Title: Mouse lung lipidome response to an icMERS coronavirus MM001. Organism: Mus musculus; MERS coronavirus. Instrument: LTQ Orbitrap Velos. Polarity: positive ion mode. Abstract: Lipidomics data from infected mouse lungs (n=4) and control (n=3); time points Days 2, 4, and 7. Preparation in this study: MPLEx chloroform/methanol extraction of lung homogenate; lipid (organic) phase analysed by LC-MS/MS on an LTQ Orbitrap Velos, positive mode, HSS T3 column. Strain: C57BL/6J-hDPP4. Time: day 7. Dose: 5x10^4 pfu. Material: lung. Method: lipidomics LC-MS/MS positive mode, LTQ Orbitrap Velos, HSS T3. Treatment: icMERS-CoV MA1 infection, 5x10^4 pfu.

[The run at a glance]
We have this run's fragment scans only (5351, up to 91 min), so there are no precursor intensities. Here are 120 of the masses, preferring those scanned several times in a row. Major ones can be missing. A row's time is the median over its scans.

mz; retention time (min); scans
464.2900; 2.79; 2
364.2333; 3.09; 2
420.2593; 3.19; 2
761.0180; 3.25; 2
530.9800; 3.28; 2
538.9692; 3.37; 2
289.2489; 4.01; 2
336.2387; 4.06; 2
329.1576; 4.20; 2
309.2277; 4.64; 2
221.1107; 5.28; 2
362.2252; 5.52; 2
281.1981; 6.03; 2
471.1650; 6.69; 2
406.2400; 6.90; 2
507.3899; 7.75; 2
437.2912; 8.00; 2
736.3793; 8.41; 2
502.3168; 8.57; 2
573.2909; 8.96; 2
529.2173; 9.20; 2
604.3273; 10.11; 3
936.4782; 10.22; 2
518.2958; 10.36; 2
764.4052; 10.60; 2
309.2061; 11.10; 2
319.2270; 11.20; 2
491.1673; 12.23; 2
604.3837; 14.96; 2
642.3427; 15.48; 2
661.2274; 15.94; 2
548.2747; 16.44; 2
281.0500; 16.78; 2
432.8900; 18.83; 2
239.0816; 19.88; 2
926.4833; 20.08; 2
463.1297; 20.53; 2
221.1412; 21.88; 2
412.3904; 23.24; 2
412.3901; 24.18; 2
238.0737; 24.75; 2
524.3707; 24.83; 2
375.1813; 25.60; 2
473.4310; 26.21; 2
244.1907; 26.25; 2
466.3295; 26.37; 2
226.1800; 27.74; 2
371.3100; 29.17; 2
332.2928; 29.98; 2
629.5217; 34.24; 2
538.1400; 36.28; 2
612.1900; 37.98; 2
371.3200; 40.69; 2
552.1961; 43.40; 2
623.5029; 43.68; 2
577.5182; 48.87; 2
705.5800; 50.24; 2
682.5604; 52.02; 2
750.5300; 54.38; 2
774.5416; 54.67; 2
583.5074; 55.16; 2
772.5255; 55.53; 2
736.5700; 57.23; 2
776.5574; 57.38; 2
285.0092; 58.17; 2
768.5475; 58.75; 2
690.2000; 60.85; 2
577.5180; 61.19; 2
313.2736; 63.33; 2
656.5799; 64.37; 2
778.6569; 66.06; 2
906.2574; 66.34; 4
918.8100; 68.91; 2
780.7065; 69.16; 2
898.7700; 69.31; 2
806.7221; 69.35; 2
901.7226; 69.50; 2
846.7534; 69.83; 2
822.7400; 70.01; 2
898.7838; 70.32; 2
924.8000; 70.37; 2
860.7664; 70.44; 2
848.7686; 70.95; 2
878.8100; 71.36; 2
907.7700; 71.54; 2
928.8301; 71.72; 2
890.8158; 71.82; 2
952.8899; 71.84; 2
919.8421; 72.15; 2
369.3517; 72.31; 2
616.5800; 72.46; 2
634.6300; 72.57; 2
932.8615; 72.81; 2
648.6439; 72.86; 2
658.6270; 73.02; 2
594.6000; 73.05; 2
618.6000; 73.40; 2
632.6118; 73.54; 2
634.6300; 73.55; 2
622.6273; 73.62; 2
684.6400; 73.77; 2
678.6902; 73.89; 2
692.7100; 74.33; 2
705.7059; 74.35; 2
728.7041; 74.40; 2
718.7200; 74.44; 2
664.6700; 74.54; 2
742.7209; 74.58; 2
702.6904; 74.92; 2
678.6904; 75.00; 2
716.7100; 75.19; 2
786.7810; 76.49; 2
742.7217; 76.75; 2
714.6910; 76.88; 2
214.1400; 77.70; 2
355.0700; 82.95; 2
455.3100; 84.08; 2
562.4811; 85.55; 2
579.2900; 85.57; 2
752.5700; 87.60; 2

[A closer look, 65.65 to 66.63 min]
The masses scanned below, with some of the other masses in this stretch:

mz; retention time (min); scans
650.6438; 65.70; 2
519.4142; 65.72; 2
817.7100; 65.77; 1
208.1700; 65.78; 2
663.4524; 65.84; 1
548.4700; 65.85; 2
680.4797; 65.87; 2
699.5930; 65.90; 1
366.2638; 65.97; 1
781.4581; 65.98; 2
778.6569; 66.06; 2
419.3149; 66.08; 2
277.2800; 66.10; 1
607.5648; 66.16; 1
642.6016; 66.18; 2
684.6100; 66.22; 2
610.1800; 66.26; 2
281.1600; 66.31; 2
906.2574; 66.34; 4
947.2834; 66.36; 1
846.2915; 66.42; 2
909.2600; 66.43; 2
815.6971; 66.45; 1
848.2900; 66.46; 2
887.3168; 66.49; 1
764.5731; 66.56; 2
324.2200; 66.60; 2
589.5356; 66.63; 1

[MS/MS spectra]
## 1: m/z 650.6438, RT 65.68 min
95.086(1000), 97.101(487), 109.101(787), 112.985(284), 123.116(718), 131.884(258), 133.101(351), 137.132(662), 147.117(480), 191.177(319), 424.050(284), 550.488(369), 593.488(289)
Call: Ion formula probably C42H84NO3+. Confidence 0.84.

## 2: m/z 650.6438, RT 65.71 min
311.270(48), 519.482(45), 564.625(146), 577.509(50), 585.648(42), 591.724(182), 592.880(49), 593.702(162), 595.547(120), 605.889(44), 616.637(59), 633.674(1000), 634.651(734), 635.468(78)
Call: Ion formula probably C42H84NO3+. Much of the strong signal is not assigned to this ion.

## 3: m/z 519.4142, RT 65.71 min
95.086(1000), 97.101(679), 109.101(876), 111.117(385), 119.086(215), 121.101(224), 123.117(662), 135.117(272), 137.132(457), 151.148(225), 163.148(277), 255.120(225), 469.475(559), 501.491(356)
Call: Low-mass fragments fit 137.132 C10H17+, 123.117 C9H15+, 109.101 C8H13+, 97.101 C7H13+, 95.086 C7H11+. Ranked ion formulas (unconfirmed): C31H55N2O4+ 0.40. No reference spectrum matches.

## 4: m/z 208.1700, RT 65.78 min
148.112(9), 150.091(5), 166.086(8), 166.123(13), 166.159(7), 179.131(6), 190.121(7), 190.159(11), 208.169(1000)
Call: Assigned ions: 190.159 C13H20N+, 166.159 C11H20N+, 166.123 C10H16NO+, 150.091 C9H12NO+, 148.112 C10H14N+. C13H22NO+ fits the precursor's mass; [M+H]+ of C13H21NO. Structure not assigned.

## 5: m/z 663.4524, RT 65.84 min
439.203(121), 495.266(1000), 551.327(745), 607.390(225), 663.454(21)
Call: Mass differences fit C4H8 to 607.390. Likely Tris(2,4-di-tert-butylphenyl)phosphate, CC(C)(C)c1ccc(OP(=O)(Oc2ccc(C(C)(C)C)cc2C(C)(C)C)Oc2ccc(C(C)(C)C)cc2C(C)(C)C)c(C(C)(C)C)c1 (C42H63O4P, [M+H]+). Confidence 0.80. Likely class: Organic phosphoric acids and derivatives.
Possible structures for C42H63O4P [M+H]+ (probability): Tris(2,4-di-tert-butylphenyl)phosphate, CC(C)(C)c1ccc(OP(=O)(Oc2ccc(C(C)(C)C)cc2C(C)(C)C)Oc2ccc(C(C)(C)C)cc2C(C)(C)C)c(C(C)(C)C)c1 0.80; tris(3,5-ditert-butylphenyl) phosphate, CC(C)(C)c1cc(OP(=O)(Oc2cc(C(C)(C)C)cc(C(C)(C)C)c2)Oc2cc(C(C)(C)C)cc(C(C)(C)C)c2)cc(C(C)(C)C)c1 0.04; something else 0.16

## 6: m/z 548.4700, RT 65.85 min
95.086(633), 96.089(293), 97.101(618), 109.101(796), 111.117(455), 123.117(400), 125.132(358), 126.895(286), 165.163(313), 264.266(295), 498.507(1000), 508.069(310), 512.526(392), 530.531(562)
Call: Low-mass fragments fit 123.117 C9H15+, 111.117 C8H15+, 109.101 C8H13+, 97.101 C7H13+, 95.086 C7H11+. No confident formula. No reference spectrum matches.

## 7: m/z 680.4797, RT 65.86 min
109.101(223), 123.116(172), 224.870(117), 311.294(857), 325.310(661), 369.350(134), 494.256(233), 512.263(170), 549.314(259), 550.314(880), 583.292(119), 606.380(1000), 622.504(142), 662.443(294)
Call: Composition C42H67NO4P+; not identified further. This ion alone may not settle the call.

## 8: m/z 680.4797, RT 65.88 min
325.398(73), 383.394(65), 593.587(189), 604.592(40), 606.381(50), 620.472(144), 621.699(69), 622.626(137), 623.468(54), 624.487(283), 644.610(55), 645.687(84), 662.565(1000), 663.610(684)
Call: Ion formula probably C42H67NO4P+. This ion alone may not settle the call.

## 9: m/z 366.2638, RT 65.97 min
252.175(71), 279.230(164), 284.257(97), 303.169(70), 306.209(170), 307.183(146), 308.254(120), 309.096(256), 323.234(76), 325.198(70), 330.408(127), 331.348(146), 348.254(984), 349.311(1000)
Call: Mass differences fit H2O to 348.254. Fragments: 348.254 C21H34NO3+, 279.230 C18H31O2+. Ion formula probably C21H36NO4+.

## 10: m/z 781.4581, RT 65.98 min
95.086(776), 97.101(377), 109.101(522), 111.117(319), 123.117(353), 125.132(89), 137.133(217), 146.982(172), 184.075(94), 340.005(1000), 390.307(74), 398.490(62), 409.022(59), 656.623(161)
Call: Low-mass fragments fit 123.117 C9H15+, 111.117 C8H15+, 109.101 C8H13+, 97.101 C7H13+, 95.086 C7H11+. No confident formula. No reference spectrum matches.

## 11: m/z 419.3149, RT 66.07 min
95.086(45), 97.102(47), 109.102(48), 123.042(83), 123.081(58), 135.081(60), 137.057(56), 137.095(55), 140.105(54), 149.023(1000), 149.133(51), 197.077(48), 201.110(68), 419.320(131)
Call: Ion formula probably C26H43O4+. Confidence 0.86. Likely class: Benzene and substituted derivatives.

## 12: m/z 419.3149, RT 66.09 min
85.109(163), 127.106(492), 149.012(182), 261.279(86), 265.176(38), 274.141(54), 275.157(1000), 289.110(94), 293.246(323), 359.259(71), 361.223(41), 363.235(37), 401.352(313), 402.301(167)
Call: Ion formula probably C26H43O4+. A better scan would help confirm this. Much of the strong signal is not assigned to this ion.

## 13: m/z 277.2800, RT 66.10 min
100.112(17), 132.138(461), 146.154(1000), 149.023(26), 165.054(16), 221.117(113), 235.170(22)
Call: No confident formula. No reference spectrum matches.

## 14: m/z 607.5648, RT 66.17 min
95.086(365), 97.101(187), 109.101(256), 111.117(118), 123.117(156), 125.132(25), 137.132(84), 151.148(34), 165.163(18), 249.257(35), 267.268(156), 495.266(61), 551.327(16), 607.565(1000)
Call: Fragment formulas: 109.101 C8H13+, 97.101 C7H13+, 95.086 C7H11+. Composition C39H75O4+; not identified further. Confidence 1.00. Likely class: Glycerolipids.

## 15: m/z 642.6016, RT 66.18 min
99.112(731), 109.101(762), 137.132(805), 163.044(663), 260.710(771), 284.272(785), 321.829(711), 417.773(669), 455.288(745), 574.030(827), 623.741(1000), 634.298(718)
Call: Ion formula probably C39H80NO5+.

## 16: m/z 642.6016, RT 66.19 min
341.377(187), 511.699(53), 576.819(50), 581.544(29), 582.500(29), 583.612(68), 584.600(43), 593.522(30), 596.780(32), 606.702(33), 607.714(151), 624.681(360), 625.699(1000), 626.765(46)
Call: Assigned ions: 584.600 C37H78NO3+, 341.377 C23H49O+. Ion formula probably C39H80NO5+.

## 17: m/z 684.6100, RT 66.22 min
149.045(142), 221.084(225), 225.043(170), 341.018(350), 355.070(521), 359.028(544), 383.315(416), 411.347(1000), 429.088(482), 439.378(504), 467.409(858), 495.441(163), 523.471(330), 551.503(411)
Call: Composition C41H82NO6+; not identified further. Confidence 0.99. Likely class: Glycerolipids.

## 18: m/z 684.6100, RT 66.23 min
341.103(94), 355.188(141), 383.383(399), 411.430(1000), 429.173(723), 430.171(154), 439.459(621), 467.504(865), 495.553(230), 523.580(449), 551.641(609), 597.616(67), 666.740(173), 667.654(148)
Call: Composition C41H82NO6+; not identified further. A better scan would help confirm this.

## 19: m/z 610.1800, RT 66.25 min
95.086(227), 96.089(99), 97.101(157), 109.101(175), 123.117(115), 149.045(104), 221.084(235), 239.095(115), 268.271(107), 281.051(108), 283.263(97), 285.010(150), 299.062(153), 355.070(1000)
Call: Low-mass fragments fit 123.117 C9H15+, 109.101 C8H13+, 97.101 C7H13+, 95.086 C7H11+. No confident formula. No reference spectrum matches.

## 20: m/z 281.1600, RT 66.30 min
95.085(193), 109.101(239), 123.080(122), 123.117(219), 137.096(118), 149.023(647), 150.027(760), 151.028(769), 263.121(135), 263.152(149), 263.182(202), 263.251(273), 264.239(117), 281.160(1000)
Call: No confident formula. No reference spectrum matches.

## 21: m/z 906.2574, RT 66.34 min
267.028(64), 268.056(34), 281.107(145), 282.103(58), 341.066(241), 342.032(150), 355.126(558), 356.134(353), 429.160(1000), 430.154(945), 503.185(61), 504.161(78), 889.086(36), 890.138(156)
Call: Reads as siloxane background ion. A better scan would help confirm this. Confidence 0.93.

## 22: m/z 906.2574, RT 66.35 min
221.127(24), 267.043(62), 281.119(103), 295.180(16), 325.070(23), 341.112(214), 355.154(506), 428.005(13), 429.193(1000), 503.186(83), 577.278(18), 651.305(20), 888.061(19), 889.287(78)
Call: Reads as siloxane background ion. A better scan would help confirm this. Confidence 0.93.

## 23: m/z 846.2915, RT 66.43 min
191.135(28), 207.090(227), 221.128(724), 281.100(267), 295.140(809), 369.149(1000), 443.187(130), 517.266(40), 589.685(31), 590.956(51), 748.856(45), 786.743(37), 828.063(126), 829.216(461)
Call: Reads as siloxane background ion. A better scan would help confirm this. Confidence 0.93.

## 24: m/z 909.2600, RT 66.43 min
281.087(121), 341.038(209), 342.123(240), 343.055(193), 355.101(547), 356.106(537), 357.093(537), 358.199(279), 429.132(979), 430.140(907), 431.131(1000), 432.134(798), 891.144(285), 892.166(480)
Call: Reads as siloxane background ion. A better scan would help confirm this. Confidence 0.93.

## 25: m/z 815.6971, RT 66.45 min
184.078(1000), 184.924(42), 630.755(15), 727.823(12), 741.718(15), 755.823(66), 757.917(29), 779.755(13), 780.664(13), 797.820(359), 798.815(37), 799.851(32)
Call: Composition C47H96N2O6P+; not identified further.

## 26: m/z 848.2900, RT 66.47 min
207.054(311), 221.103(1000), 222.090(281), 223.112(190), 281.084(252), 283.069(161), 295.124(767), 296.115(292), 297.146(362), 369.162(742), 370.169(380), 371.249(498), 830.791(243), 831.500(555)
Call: Reads as siloxane background ion. A better scan would help confirm this. Confidence 0.93.

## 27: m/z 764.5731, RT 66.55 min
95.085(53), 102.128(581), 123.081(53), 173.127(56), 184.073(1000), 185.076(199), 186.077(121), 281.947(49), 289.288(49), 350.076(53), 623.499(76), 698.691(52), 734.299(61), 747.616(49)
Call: Low-mass fragments fit 123.081 C8H11O+, 102.128 C6H16N+, 95.085 C7H11+. No confident formula. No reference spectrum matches.

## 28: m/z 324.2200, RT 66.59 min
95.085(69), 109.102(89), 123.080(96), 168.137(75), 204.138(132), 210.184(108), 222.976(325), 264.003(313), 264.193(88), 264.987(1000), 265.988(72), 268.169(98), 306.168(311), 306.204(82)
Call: Low-mass fragments fit 109.102 C8H13+, 95.085 C7H11+. No confident formula. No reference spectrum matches.

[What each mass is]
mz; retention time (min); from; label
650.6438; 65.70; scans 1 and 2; tentatively C42H84NO3+
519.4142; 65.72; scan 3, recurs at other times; unassigned (perhaps background, or a peak's tail)
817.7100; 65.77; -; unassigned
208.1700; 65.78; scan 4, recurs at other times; probably C13H21NO [M+H]+ (perhaps background, or a peak's tail)
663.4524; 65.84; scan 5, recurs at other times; likely Tris(2,4-di-tert-butylphenyl)phosphate, C42H63O4P [M+H]+, usually a lab contaminant (perhaps background, or a peak's tail)
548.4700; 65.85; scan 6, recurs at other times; unassigned (perhaps background, or a peak's tail)
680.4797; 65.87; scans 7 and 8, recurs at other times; probably C42H67NO4P+ (perhaps background, or a peak's tail)
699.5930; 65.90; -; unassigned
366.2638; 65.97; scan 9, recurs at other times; tentatively C21H36NO4+ (perhaps background, or a peak's tail)
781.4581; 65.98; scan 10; unassigned
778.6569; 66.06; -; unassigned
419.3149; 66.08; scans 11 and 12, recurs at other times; tentatively C26H43O4+ (perhaps background, or a peak's tail)
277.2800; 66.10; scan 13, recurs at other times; unassigned (perhaps background, or a peak's tail)
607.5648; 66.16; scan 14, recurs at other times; C39H75O4+ (perhaps background, or a peak's tail)
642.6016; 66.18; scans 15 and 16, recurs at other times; tentatively C39H80NO5+ (perhaps background, or a peak's tail)
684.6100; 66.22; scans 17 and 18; C41H82NO6+
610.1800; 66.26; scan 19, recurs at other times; unassigned (perhaps background, or a peak's tail)
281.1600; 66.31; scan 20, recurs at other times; unassigned (perhaps background, or a peak's tail)
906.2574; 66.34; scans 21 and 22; probably a siloxane background ion
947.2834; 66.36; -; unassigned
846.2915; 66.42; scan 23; probably a siloxane background ion
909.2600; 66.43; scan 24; probably a siloxane background ion
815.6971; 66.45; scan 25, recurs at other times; probably C47H96N2O6P+ (perhaps background, or a peak's tail)
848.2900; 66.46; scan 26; probably a siloxane background ion
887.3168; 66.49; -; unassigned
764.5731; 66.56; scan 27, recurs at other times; unassigned (perhaps background, or a peak's tail)
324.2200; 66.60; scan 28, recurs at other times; unassigned (perhaps background, or a peak's tail)
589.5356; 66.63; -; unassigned